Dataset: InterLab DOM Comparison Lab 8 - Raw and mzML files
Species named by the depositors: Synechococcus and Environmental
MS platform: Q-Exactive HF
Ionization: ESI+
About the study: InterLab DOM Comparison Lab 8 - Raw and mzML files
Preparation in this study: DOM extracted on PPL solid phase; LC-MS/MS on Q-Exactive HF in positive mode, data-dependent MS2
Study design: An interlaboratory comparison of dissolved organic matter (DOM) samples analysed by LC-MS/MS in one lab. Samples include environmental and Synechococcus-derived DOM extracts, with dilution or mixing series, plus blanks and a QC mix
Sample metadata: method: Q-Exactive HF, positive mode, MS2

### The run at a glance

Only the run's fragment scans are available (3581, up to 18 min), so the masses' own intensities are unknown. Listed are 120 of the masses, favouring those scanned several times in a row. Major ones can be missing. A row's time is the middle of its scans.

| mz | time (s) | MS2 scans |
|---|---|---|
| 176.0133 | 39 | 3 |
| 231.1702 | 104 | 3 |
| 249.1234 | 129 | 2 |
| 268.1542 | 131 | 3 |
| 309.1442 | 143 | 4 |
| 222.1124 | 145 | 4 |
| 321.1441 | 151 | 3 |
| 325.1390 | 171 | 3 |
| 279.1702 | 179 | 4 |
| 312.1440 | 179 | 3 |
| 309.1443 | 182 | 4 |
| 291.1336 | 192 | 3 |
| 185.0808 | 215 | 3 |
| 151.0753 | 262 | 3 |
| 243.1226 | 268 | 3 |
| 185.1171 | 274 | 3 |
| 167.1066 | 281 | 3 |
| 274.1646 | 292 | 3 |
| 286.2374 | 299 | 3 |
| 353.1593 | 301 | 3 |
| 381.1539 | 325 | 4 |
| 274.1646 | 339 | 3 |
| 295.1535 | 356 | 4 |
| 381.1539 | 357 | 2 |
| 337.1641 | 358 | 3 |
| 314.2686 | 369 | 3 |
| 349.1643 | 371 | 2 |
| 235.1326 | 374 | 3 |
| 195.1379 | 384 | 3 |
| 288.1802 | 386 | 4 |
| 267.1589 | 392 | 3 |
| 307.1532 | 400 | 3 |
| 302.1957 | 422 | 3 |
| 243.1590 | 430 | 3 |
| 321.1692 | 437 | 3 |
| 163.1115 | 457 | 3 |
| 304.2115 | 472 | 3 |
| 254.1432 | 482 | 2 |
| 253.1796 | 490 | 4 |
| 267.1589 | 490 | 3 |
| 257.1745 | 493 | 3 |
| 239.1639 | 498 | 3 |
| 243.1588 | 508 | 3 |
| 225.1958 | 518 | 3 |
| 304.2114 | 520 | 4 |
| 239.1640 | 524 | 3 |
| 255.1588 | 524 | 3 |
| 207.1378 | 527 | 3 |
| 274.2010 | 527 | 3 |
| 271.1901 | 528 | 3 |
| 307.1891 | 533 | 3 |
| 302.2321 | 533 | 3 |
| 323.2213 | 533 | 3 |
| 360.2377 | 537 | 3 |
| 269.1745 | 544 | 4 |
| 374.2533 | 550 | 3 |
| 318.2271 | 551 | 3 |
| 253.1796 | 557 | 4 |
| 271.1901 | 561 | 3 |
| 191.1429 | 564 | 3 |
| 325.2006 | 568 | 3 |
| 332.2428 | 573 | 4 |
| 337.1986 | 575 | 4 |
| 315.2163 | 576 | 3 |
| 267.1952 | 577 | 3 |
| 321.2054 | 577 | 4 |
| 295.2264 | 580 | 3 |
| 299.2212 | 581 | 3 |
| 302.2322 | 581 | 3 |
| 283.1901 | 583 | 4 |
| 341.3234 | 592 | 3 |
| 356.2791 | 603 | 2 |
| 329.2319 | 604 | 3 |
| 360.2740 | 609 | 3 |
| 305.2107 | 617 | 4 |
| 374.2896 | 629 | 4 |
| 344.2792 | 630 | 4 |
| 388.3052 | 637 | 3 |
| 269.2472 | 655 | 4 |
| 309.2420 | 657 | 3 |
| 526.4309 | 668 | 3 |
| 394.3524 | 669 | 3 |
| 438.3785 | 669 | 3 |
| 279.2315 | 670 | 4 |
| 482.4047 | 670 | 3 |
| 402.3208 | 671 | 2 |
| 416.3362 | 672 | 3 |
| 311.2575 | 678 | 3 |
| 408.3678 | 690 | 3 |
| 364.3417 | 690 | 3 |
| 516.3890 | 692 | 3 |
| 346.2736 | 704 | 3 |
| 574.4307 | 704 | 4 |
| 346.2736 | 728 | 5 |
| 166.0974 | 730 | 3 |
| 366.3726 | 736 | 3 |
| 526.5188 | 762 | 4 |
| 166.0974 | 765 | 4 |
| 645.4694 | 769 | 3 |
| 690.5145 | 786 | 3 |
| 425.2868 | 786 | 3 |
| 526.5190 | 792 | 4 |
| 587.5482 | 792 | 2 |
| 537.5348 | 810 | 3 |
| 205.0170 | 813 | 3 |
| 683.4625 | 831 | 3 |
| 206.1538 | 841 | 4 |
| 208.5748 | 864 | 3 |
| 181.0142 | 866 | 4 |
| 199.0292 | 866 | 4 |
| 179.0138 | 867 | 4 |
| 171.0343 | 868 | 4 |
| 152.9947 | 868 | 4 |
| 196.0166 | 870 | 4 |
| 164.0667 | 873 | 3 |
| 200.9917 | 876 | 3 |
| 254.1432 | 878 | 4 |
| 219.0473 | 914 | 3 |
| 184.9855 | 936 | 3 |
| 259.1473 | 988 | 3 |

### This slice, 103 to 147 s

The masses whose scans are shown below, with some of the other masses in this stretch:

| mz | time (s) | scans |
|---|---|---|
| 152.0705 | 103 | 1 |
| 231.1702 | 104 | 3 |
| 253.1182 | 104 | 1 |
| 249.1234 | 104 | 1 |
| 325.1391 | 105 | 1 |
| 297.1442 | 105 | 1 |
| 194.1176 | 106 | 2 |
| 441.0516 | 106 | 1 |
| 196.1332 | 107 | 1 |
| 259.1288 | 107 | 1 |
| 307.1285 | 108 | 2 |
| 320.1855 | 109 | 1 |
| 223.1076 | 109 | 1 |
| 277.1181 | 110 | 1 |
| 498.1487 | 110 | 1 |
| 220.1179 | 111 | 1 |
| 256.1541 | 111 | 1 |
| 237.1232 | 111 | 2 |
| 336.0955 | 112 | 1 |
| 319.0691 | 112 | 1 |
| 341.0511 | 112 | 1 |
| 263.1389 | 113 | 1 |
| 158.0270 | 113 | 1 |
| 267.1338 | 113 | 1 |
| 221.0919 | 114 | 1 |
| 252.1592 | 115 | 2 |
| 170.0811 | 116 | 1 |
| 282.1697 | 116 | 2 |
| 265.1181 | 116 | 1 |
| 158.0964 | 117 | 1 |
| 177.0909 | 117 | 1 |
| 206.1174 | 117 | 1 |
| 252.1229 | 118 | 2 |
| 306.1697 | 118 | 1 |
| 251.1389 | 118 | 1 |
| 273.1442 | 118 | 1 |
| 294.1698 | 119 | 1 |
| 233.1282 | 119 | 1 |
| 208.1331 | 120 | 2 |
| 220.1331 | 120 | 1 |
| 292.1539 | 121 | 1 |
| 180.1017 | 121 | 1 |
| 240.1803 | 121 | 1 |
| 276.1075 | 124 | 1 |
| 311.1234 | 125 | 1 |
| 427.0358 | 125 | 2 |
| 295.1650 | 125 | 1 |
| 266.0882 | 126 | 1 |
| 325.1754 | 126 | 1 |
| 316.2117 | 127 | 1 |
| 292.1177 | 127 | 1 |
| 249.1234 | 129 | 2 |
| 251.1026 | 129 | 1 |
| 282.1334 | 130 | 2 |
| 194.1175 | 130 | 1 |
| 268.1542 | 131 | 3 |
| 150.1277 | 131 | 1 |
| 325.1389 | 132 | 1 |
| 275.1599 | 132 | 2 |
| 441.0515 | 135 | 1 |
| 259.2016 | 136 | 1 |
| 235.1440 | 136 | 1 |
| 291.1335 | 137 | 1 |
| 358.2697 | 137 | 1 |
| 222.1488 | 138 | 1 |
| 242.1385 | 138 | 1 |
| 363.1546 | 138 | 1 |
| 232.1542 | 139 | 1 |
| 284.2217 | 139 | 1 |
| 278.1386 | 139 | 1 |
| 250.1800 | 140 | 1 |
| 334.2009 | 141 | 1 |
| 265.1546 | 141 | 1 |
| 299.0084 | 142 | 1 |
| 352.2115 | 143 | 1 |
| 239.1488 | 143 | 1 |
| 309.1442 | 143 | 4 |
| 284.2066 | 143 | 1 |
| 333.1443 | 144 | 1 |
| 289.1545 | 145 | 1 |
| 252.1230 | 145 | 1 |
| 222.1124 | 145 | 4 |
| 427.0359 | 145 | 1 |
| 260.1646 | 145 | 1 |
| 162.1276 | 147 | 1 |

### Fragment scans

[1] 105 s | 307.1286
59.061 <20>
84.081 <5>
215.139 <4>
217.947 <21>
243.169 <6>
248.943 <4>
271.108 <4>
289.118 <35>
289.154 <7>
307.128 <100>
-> Likely formula C15H18N2O5 ([M+H]+, ion C15H19N2O5+).

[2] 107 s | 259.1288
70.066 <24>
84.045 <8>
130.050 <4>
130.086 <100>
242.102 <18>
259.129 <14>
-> Likely formula C11H18N2O5 ([M+H]+, ion C11H19N2O5+). Class: Carboxylic acids and derivatives.
Candidates for C11H18N2O5 [M+H]+, with the chance of each: 0.14 COC(=O)C1CCCN1C(=O)CCC(N)C(=O)O (in silico); 0.86 none of these
Fragment ions: 259.129: precursor; 242.102: C11H16NO5+ (NH3 lost); 130.086: C6H12NO2+; 84.045: C4H6NO+; 70.066: C4H8N+

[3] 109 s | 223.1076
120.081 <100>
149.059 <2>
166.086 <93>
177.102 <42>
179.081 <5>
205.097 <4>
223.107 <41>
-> Putatively Glycyl-L-phenylalanine (C11H14N2O3, [M+H]+): NCC(=O)NC(Cc1ccccc1)C(=O)O. Class: Organic acids and derivatives / Carboxylic acids and derivatives.
Fragment ions: 223.107: precursor; 205.097: C11H13N2O2+ (H2O lost); 177.102: C10H13N2O+ (CH2O2 lost); 166.086: C9H12NO2+ (piece *NC(Cc1ccccc1)C(=O)O); 149.059: C9H9O2+ (piece *C(Cc1ccccc1)C(=O)O); 120.081: C8H10N+ phenylalanine immonium

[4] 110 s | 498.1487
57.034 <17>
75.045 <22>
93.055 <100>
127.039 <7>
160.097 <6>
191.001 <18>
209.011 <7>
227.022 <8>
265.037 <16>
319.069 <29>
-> Likely formula C15H28O15S ([M+NH4]+, ion C15H32NO15S+). Class: Glycerolipids.
Fragment ions: 319.069: C9H19O10S+; 227.022: C6H11O7S+; 209.011: C6H9O6S+; 191.001: C6H7O5S+; 160.097: C7H14NO3+; 127.039: C6H7O3+; 93.055: C3H9O3+; 75.045: C3H7O2+; 57.034: C3H5O+

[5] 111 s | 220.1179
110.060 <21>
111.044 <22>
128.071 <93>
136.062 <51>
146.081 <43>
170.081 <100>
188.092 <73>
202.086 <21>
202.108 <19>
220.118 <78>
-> Likely formula C9H17NO5 ([M+H]+, ion C9H18NO5+). Class: Organooxygen compounds.
Fragment ions: 220.118: precursor; 202.108: C9H16NO4+ (H2O lost); 188.092: C8H14NO4+ (CH4O lost); 170.081: C8H12NO3+; 146.081: C6H12NO3+ (C3H6O2 lost); 128.071: C6H10NO2+ (C3H8O3 lost); 111.044: C6H7O2+; 110.060: C6H8NO+

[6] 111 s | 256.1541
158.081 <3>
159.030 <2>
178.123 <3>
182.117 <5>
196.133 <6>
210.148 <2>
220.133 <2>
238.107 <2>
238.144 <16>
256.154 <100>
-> Composition C13H22NO4+; not identified further.
Fragment ions: 256.154: precursor; 238.144: C13H20NO3+ (H2O lost); 220.133: C13H18NO2+ (2 H2O lost); 210.148: C12H20NO2+ (CH2O2 lost); 196.133: C11H18NO2+ (C2H4O2 lost); 182.117: C10H16NO2+ (C3H6O2 lost); 178.123: C11H16NO+ (C2H6O3 lost); 158.081: C7H12NO3+ (C6H10O lost)

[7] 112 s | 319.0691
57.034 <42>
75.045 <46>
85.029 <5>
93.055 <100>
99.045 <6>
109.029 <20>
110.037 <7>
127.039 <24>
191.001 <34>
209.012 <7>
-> Likely formula C9H18O10S ([M+H]+, ion C9H19O10S+). Class: Glycerolipids.
Candidates for C9H18O10S [M+H]+, with the chance of each: 0.48 O=S(=O)(O)CC1OC(OCC(O)CO)C(O)C(O)C1O; 0.12 O=S(=O)(O)CC1OC(OC(CO)CO)C(O)C(O)C1O; 0.40 none of these
Fragment ions: 209.012: C6H9O6S+; 191.001: C6H7O5S+; 127.039: C6H7O3+; 109.029: C6H5O2+; 99.045: C5H7O2+; 93.055: C3H9O3+; 85.029: C4H5O2+; 75.045: C3H7O2+; 57.034: C3H5O+

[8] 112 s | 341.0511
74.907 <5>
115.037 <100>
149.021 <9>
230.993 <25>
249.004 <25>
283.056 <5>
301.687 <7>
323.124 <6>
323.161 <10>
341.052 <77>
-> Elutes with scan 7, and together they fit one molecule, C9H18O10S, as [M+H]+ there and [M+Na]+ here. [M+Na]+ of C9H18O10S; a weak lead is O=S(=O)(O)CC1OC(OCC(O)CO)C(O)C(O)C1O or something close to it.
Fragment ions: 341.052: precursor; 249.004: C6H10NaO7S+ (C3H8O3 lost); 115.037: C3H8NaO3+

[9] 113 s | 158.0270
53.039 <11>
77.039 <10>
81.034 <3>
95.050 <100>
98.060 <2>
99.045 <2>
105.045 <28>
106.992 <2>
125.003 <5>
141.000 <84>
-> Putatively Benzenesulfonamide (C6H7NO2S, [M+H]+): N=S(=O)(O)c1ccccc1.
Fragment ions: 141.000: C6H5O2S+ (NH3 lost); 95.050: C6H7O+ (HNOS lost); 81.034: C5H5O+ (CH3NOS lost); 77.039: C6H5+ phenyl; 53.039: C4H5+

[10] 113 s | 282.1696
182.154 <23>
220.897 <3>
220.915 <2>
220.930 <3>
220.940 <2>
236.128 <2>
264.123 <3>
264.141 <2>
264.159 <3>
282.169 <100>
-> Composition C15H24NO4+; not identified further.
Fragment ions: 282.169: precursor; 236.128: C13H18NO3+ (C2H6O lost); 182.154: C11H20NO+

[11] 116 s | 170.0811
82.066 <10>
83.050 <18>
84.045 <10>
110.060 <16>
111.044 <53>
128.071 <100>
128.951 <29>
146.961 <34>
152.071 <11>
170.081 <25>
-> Composition C8H12NO3+; not identified further.
Fragment ions: 170.081: precursor; 152.071: C8H10NO2+ (H2O lost); 128.071: C6H10NO2+ (C2H2O lost); 111.044: C6H7O2+ (C2H5NO lost); 110.060: C6H8NO+ (C2H4O2 lost); 84.045: C4H6NO+ (C4H6O2 lost); 83.050: C5H7O+ (C3H5NO2 lost); 82.066: C5H8N+ (C3H4O3 lost)

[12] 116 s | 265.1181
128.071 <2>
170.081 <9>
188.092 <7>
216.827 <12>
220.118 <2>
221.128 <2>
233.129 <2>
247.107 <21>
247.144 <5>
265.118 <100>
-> Likely formula C13H16N2O4 ([M+H]+, ion C13H17N2O4+).
Fragment ions: 265.118: precursor; 247.107: C13H15N2O3+ (H2O lost); 221.128: C12H17N2O2+ (CO2 lost); 188.092: C8H14NO4+ (C5H3N lost); 170.081: C8H12NO3+ (C5H5NO lost); 128.071: C6H10NO2+

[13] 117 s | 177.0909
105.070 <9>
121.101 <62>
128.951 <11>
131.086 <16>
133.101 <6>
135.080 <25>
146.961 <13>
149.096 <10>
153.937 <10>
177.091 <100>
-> Composition C11H13O2+; not identified further.
Fragment ions: 177.091: precursor; 149.096: C10H13O+ (CO lost); 135.080: C9H11O+ (C2H2O lost); 133.101: C10H13+ (CO2 lost); 131.086: C10H11+ (CH2O2 lost); 121.101: C9H13+ (C2O2 lost); 105.070: C8H9+ (C3H4O2 lost)

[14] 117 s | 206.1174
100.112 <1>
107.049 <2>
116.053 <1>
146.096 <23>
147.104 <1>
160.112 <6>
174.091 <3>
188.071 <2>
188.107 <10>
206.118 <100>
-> Composition C12H16NO2+; not identified further.
Fragment ions: 206.118: precursor; 188.107: C12H14NO+ (H2O lost); 174.091: C11H12NO+ (CH4O lost); 160.112: C11H14N+ (CH2O2 lost); 146.096: C10H12N+ (C2H4O2 lost); 107.049: C7H7O+ (C5H9NO lost)

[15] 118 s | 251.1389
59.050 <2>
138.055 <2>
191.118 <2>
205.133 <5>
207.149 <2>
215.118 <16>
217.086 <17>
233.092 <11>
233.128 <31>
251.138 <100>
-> Composition C13H19N2O3+; not identified further.
Candidates for C13H18N2O3 [M+H]+, with the chance of each: 0.20 Cladosin C (major tautomer), CC(C)=C1NC(=O)C(C(=N)C=CCC(C)O)=C1O; 0.80 none of these
Fragment ions: 251.138: precursor; 233.128: C13H17N2O2+ (H2O lost); 215.118: C13H15N2O+ (2 H2O lost); 207.149: C12H19N2O+ (CO2 lost); 205.133: C12H17N2O+ (CH2O2 lost); 191.118: C11H15N2O+ (C2H4O2 lost); 138.055: C7H8NO2+; 59.050: C3H7O+

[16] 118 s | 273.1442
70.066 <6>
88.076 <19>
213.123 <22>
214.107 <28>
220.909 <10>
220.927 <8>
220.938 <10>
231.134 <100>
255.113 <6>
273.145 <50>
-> Composition C12H21N2O5+; not identified further.
Fragment ions: 273.145: precursor; 231.134: C10H19N2O4+ (C2H2O lost); 214.107: C10H16NO4+ (C2H5NO lost); 213.123: C10H17N2O3+ (C2H4O2 lost); 88.076: C4H10NO+; 70.066: C4H8N+

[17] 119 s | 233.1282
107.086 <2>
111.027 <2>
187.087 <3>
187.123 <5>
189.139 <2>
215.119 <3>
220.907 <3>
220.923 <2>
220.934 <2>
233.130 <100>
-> Composition C13H17N2O2+; not identified further.
Candidates for C13H16N2O2 [M+H]+, with the chance of each: 0.46 Mofebutazone, CCCCC1C(=O)NN(c2ccccc2)C1=O; 0.17 Pirmagrel, O=C(O)CCCCCc1cccc2cncn12; 0.37 none of these
Fragment ions: 233.130: precursor; 215.119: C13H15N2O+ (H2O lost); 189.139: C12H17N2+ (CO2 lost); 187.123: C12H15N2+ (CH2O2 lost); 187.087: C11H11N2O+ (C2H6O lost); 107.086: C8H11+

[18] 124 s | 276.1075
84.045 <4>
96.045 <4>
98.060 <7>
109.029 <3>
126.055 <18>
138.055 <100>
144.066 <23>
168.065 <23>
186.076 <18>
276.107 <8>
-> Composition C11H18NO7+; not identified further. Class: Organooxygen compounds.
Fragment ions: 276.107: precursor; 186.076: C8H12NO4+ (C3H6O3 lost); 168.065: C8H10NO3+; 144.066: C6H10NO3+; 138.055: C7H8NO2+; 126.055: C6H8NO2+; 98.060: C5H8NO+; 96.045: C5H6NO+; 84.045: C4H6NO+

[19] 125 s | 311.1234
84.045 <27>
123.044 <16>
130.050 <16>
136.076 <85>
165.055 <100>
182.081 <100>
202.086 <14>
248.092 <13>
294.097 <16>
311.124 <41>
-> Glutamyltyrosine, C14H18N2O6, [M+H]+, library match (level 2). SMILES O=C(O)C(N)CCC(O)=NC(Cc1ccc(O)cc1)C(=O)O. Belongs to Organic acids and derivatives / Carboxylic acids and derivatives.
Fragment ions: 311.124: precursor; 294.097: C14H16NO6+ (NH3 lost); 248.092: C13H14NO4+ (CH5NO2 lost); 202.086: C12H12NO2+; 182.081: C9H12NO3+; 165.055: C9H9O3+ (piece *C(Cc1ccc(O)cc1)C(=O)O); 136.076: C8H10NO+ tyrosine immonium; 130.050: C5H8NO3+; 123.044: C7H7O2+; 84.045: C4H6NO+

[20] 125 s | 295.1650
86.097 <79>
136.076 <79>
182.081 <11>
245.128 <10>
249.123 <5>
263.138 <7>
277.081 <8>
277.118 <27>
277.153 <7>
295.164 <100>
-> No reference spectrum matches. No formula scored well. By mass alone: 136.076 C8H10NO+, 86.097 C5H12N+.

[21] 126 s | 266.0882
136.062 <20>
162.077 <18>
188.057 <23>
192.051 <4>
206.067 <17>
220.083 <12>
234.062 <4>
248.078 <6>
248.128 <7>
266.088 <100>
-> Likely formula C10H11N5O4 ([M+H]+, ion C10H12N5O4+). Class: Carboxylic acids and derivatives.
Fragment ions: 266.088: precursor; 248.078: C10H10N5O3+ (H2O lost); 234.062: C9H8N5O3+ (CH4O lost); 220.083: C9H10N5O2+ (CH2O2 lost); 206.067: C8H8N5O2+ (C2H4O2 lost); 192.051: C7H6N5O2+ (C3H6O2 lost); 188.057: C8H6N5O+ (C2H6O3 lost); 136.062: C5H6N5+

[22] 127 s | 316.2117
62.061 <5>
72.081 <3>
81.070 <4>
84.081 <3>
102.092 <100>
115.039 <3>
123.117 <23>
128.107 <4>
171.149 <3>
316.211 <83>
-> Likely formula C16H29NO5 ([M+H]+, ion C16H30NO5+). Class: Fatty Acyls.
Candidates for C16H29NO5 [M+H]+, with the chance of each: 0.11 COC(=O)CCC(=O)OCCN1C(C)(C)CC(O)CC1(C)C; 0.03 CC1(C)CC(OC(=O)CCCC(=O)O)CC(C)(C)N1CCO (in silico); 0.03 COC(=O)CCC(=O)OC1CC(C)(C)N(CCO)C(C)(C)C1 (in silico); 0.83 none of these
Fragment ions: 316.211: precursor; 123.117: C9H15+; 102.092: C5H12NO+; 81.070: C6H9+; 62.061: C2H8NO+

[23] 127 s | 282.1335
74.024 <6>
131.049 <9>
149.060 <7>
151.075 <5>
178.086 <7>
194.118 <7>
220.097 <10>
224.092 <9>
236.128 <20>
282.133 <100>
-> Likely formula C14H19NO5 ([M+H]+, ion C14H20NO5+). Class: Carboxylic acids and derivatives.
Candidates for C14H19NO5 [M+H]+, with the chance of each: 0.10 CC(=O)CC(C)NC(Cc1ccc(O)c(O)c1)C(=O)O; 0.90 none of these
Fragment ions: 282.133: precursor; 236.128: C13H18NO3+ (CH2O2 lost); 224.092: C11H14NO4+ (C3H6O lost); 220.097: C12H14NO3+ (C2H6O2 lost); 194.118: C11H16NO2+ (C3H4O3 lost); 178.086: C10H12NO2+; 151.075: C9H11O2+; 149.060: C9H9O2+; 131.049: C9H7O+; 74.024: C2H4NO2+

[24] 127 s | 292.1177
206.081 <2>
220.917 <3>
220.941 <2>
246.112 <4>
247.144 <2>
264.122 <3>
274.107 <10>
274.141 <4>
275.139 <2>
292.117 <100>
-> Composition C15H18NO5+; not identified further.

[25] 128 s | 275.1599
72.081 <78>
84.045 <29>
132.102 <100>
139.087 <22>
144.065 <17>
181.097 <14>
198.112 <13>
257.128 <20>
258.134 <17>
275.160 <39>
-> Likely formula C12H22N2O5 ([M+H]+, ion C12H23N2O5+).
Candidates for C12H22N2O5 [M+H]+, with the chance of each: 0.14 COC(=O)C(N)CCC(=O)NC(C(=O)OC)C(C)C (in silico); 0.86 none of these
Fragment ions: 275.160: precursor; 258.134: C12H20NO5+ (NH3 lost); 198.112: C10H16NO3+ (C2H7NO2 lost); 181.097: C9H13N2O2+; 144.065: C6H10NO3+; 139.087: C7H11N2O+; 132.102: C6H14NO2+; 84.045: C4H6NO+; 72.081: C4H10N+

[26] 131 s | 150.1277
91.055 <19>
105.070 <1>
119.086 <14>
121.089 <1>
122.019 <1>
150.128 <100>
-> Composition C10H16N+; not identified further. Class: Benzene and substituted derivatives.
Fragment ions: 150.128: precursor; 119.086: C9H11+ (CH5N lost); 105.070: C8H9+ (C2H7N lost); 91.055: C7H7+ (C3H9N lost)

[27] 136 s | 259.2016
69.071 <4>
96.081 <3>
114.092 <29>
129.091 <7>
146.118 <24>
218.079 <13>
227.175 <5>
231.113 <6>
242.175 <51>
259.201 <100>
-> Likely formula C13H26N2O3 ([M+H]+, ion C13H27N2O3+). Class: Fatty Acyls.
Candidates for C13H26N2O3 [M+H]+, with the chance of each: 0.14 methyl 6-(6-aminohexanoylamino)hexanoate, COC(=O)CCCCCNC(=O)CCCCCN (in silico); 0.86 none of these
Fragment ions: 259.201: precursor; 242.175: C13H24NO3+ (NH3 lost); 227.175: C12H23N2O2+ (CH4O lost); 146.118: C7H16NO2+; 129.091: C7H13O2+; 114.092: C6H12NO+; 96.081: C6H10N+; 69.071: C5H9+

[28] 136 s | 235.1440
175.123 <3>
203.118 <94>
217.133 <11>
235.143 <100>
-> Composition C13H19N2O2+; not identified further.
Fragment ions: 235.143: precursor; 217.133: C13H17N2O+ (H2O lost); 203.118: C12H15N2O+ (CH4O lost)

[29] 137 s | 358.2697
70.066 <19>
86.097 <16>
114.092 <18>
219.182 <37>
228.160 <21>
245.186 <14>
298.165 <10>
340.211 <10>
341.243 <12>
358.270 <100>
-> Likely formula C18H35N3O4 ([M+H]+, ion C18H36N3O4+).
Fragment ions: 358.270: precursor; 245.186: C12H25N2O3+; 228.160: C12H22NO3+; 114.092: C6H12NO+; 86.097: C5H12N+; 70.066: C4H8N+

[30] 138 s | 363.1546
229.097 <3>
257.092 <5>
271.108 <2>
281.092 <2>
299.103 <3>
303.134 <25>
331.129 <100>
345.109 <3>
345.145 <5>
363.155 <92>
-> Likely formula C18H22N2O6 ([M+H]+, ion C18H23N2O6+).
Fragment ions: 363.155: precursor; 345.145: C18H21N2O5+ (H2O lost); 331.129: C17H19N2O5+ (CH4O lost); 303.134: C16H19N2O4+ (C2H4O2 lost); 257.092: C14H13N2O3+

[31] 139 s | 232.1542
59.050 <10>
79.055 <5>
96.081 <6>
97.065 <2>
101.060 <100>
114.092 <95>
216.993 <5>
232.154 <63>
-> Composition C11H22NO4+; not identified further.
Fragment ions: 232.154: precursor; 114.092: C6H12NO+; 101.060: C5H9O2+; 96.081: C6H10N+; 79.055: C6H7+; 59.050: C3H7O+

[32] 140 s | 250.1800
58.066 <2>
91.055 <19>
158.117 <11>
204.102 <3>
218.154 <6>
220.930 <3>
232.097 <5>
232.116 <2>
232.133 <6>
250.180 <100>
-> Composition C15H24NO2+; not identified further.
Candidates for C15H23NO2 [M+H]+, with the chance of each: 0.23 6-(1-phenylpropan-2-ylamino)hexanoic acid, CC(Cc1ccccc1)NCCCCCC(=O)O; 0.19 6-[benzyl(ethyl)amino]hexanoic acid, CCN(CCCCCC(=O)O)Cc1ccccc1; 0.07 8-(benzylamino)octanoic acid, O=C(O)CCCCCCCNCc1ccccc1; 0.51 none of these
Fragment ions: 250.180: precursor; 218.154: C14H20NO+ (CH4O lost); 158.117: C8H16NO2+ (C7H8 lost); 91.055: C7H7+; 58.066: C3H8N+

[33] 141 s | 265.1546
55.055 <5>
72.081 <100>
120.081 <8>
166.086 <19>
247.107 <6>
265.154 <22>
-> C14H20N2O3, seen as [M+H]+. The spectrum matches Valylphenylalanine, CC(C)C(N)C(=O)NC(Cc1ccccc1)C(=O)O (MSI level 2). (Organic acids and derivatives / Carboxylic acids and derivatives).
Fragment ions: 265.154: precursor; 166.086: C9H12NO2+ (piece *NC(Cc1ccccc1)C(=O)O); 120.081: C8H10N+ phenylalanine immonium; 72.081: C4H10N+ valine immonium; 55.055: C4H7+

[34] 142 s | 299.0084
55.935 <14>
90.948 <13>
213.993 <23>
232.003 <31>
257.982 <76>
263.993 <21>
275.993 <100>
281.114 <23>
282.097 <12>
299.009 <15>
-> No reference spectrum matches. No formula scored well.

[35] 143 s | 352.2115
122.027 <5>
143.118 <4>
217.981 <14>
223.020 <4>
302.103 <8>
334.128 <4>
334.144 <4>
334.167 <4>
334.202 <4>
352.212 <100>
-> Ion formula probably C19H30NO5+.

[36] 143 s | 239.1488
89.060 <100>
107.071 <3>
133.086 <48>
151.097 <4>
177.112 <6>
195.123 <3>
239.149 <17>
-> Composition C10H23O6+; not identified further. Class: Organooxygen compounds.
Fragment ions: 239.149: precursor; 177.112: C8H17O4+ (C2H6O2 lost); 151.097: C6H15O4+ (C4H8O2 lost); 133.086: C6H13O3+; 89.060: C4H9O2+

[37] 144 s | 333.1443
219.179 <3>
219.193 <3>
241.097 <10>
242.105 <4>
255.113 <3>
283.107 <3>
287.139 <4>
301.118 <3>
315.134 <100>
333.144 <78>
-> Likely formula C17H20N2O5 ([M+H]+, ion C17H21N2O5+).
Fragment ions: 333.144: precursor; 315.134: C17H19N2O4+ (H2O lost); 241.097: C14H13N2O2+ (C3H8O3 lost)

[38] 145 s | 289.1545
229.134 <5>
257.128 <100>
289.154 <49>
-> Composition C16H21N2O3+; not identified further.
Fragment ions: 289.154: precursor; 257.128: C15H17N2O2+ (CH4O lost); 229.134: C14H17N2O+ (C2H4O2 lost)

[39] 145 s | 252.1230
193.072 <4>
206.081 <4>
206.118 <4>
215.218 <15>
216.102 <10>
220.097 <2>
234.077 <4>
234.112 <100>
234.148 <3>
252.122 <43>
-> Likely formula C13H17NO4 ([M+H]+, ion C13H18NO4+).
Fragment ions: 252.122: precursor; 234.112: C13H16NO3+ (H2O lost); 216.102: C13H14NO2+ (2 H2O lost); 206.081: C11H12NO3+ (C2H6O lost)

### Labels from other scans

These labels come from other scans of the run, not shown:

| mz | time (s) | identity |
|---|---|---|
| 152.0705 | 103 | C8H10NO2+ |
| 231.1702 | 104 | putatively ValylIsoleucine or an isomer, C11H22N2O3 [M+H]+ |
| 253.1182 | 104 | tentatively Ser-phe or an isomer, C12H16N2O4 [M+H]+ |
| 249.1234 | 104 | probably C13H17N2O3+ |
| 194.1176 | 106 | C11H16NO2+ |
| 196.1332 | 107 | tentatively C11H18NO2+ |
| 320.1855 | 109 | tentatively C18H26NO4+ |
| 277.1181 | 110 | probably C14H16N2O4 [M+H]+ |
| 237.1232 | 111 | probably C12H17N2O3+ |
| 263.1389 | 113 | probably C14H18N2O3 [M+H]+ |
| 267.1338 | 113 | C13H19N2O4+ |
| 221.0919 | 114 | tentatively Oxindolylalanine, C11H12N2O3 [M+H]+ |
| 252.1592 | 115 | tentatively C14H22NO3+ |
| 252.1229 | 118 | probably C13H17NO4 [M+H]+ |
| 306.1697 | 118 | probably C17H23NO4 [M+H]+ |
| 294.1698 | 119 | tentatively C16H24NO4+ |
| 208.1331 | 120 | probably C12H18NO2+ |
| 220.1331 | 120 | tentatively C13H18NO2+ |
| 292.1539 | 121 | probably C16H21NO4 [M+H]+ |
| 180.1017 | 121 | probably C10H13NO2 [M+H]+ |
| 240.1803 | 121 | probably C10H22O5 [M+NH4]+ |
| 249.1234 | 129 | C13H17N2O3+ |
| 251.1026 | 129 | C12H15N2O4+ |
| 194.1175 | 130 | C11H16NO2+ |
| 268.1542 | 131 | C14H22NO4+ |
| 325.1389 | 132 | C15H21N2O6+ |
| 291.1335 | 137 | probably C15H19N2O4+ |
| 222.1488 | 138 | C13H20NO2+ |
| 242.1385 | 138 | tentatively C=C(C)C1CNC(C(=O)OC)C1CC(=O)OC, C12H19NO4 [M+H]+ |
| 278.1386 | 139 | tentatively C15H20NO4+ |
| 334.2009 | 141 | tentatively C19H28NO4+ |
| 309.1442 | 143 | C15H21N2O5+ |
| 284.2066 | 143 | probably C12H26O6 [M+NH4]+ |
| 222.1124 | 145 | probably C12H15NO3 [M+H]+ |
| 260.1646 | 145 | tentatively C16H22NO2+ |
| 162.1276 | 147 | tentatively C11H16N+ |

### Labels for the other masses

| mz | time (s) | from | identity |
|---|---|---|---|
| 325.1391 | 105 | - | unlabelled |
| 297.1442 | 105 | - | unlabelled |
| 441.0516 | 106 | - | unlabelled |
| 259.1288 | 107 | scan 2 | probably C11H18N2O5 [M+H]+ |
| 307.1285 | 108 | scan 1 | probably C15H18N2O5 [M+H]+ |
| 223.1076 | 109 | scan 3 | putatively Glycyl-L-phenylalanine, C11H14N2O3 [M+H]+ |
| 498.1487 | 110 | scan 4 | probably C15H28O15S [M+NH4]+ |
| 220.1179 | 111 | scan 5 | probably C9H17NO5 [M+H]+ |
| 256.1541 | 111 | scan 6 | C13H22NO4+ |
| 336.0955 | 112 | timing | probably [M+NH4]+ of the molecule that gives 341.0511 (tentatively O=S(=O)(O)CC1OC(OCC(O)CO)C(O)C(O)C1O or an isomer) |
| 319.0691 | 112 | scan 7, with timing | probably [M+H]+ of the molecule that gives 341.0511 (tentatively O=S(=O)(O)CC1OC(OCC(O)CO)C(O)C(O)C1O or an isomer) |
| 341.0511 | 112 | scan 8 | tentatively O=S(=O)(O)CC1OC(OCC(O)CO)C(O)C(O)C1O or an isomer, C9H18O10S [M+Na]+ |
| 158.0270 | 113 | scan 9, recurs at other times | putatively Benzenesulfonamide, C6H7NO2S [M+H]+ (perhaps background, or a peak's tail) |
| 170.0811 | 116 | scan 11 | C8H12NO3+ |
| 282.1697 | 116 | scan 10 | C15H24NO4+ |
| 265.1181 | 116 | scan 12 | probably C13H16N2O4 [M+H]+ |
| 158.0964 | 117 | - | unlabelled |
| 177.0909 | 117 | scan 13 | C11H13O2+ |
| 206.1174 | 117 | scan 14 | C12H16NO2+ |
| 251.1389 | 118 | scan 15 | C13H19N2O3+ |
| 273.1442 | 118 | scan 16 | C12H21N2O5+ |
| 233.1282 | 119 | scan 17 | C13H17N2O2+ |
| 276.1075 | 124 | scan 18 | C11H18NO7+ |
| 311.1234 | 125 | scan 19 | putatively Glutamyltyrosine, C14H18N2O6 [M+H]+ |
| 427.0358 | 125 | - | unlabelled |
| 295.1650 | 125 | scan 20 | unlabelled |
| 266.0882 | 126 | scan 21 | probably C10H11N5O4 [M+H]+ |
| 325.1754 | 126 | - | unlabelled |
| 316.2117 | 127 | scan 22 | probably C16H29NO5 [M+H]+ |
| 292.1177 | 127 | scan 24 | probably C15H18NO5+ |
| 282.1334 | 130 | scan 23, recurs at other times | probably C14H19NO5 [M+H]+ (perhaps background, or a peak's tail) |
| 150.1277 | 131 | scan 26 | C10H16N+ |
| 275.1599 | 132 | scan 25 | probably C12H22N2O5 [M+H]+ |
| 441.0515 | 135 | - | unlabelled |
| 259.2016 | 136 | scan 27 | probably C13H26N2O3 [M+H]+ |
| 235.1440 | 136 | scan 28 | C13H19N2O2+ |
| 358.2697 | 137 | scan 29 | probably C18H35N3O4 [M+H]+ |
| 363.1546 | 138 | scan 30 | probably C18H22N2O6 [M+H]+ |
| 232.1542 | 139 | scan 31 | C11H22NO4+ |
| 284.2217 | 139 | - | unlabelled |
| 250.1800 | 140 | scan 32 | C15H24NO2+ |
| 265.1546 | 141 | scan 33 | putatively Valylphenylalanine, C14H20N2O3 [M+H]+ |
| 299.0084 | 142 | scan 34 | unlabelled |
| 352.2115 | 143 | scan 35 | tentatively C19H30NO5+ |
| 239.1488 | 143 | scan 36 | C10H23O6+, in a PEG-type series, so probably a contaminant |
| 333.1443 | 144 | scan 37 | probably C17H20N2O5 [M+H]+ |
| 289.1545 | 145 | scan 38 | C16H21N2O3+ |
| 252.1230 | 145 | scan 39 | probably C13H17NO4 [M+H]+ |
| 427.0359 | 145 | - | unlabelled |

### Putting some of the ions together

- At 112 s, 3 masses probably come from one molecule, tentatively O=S(=O)(O)CC1OC(OCC(O)CO)C(O)C(O)C1O or an isomer (C9H18O10S): 341.0511 [M+Na]+, 319.0691 [M+H]+ and 336.0955 [M+NH4]+.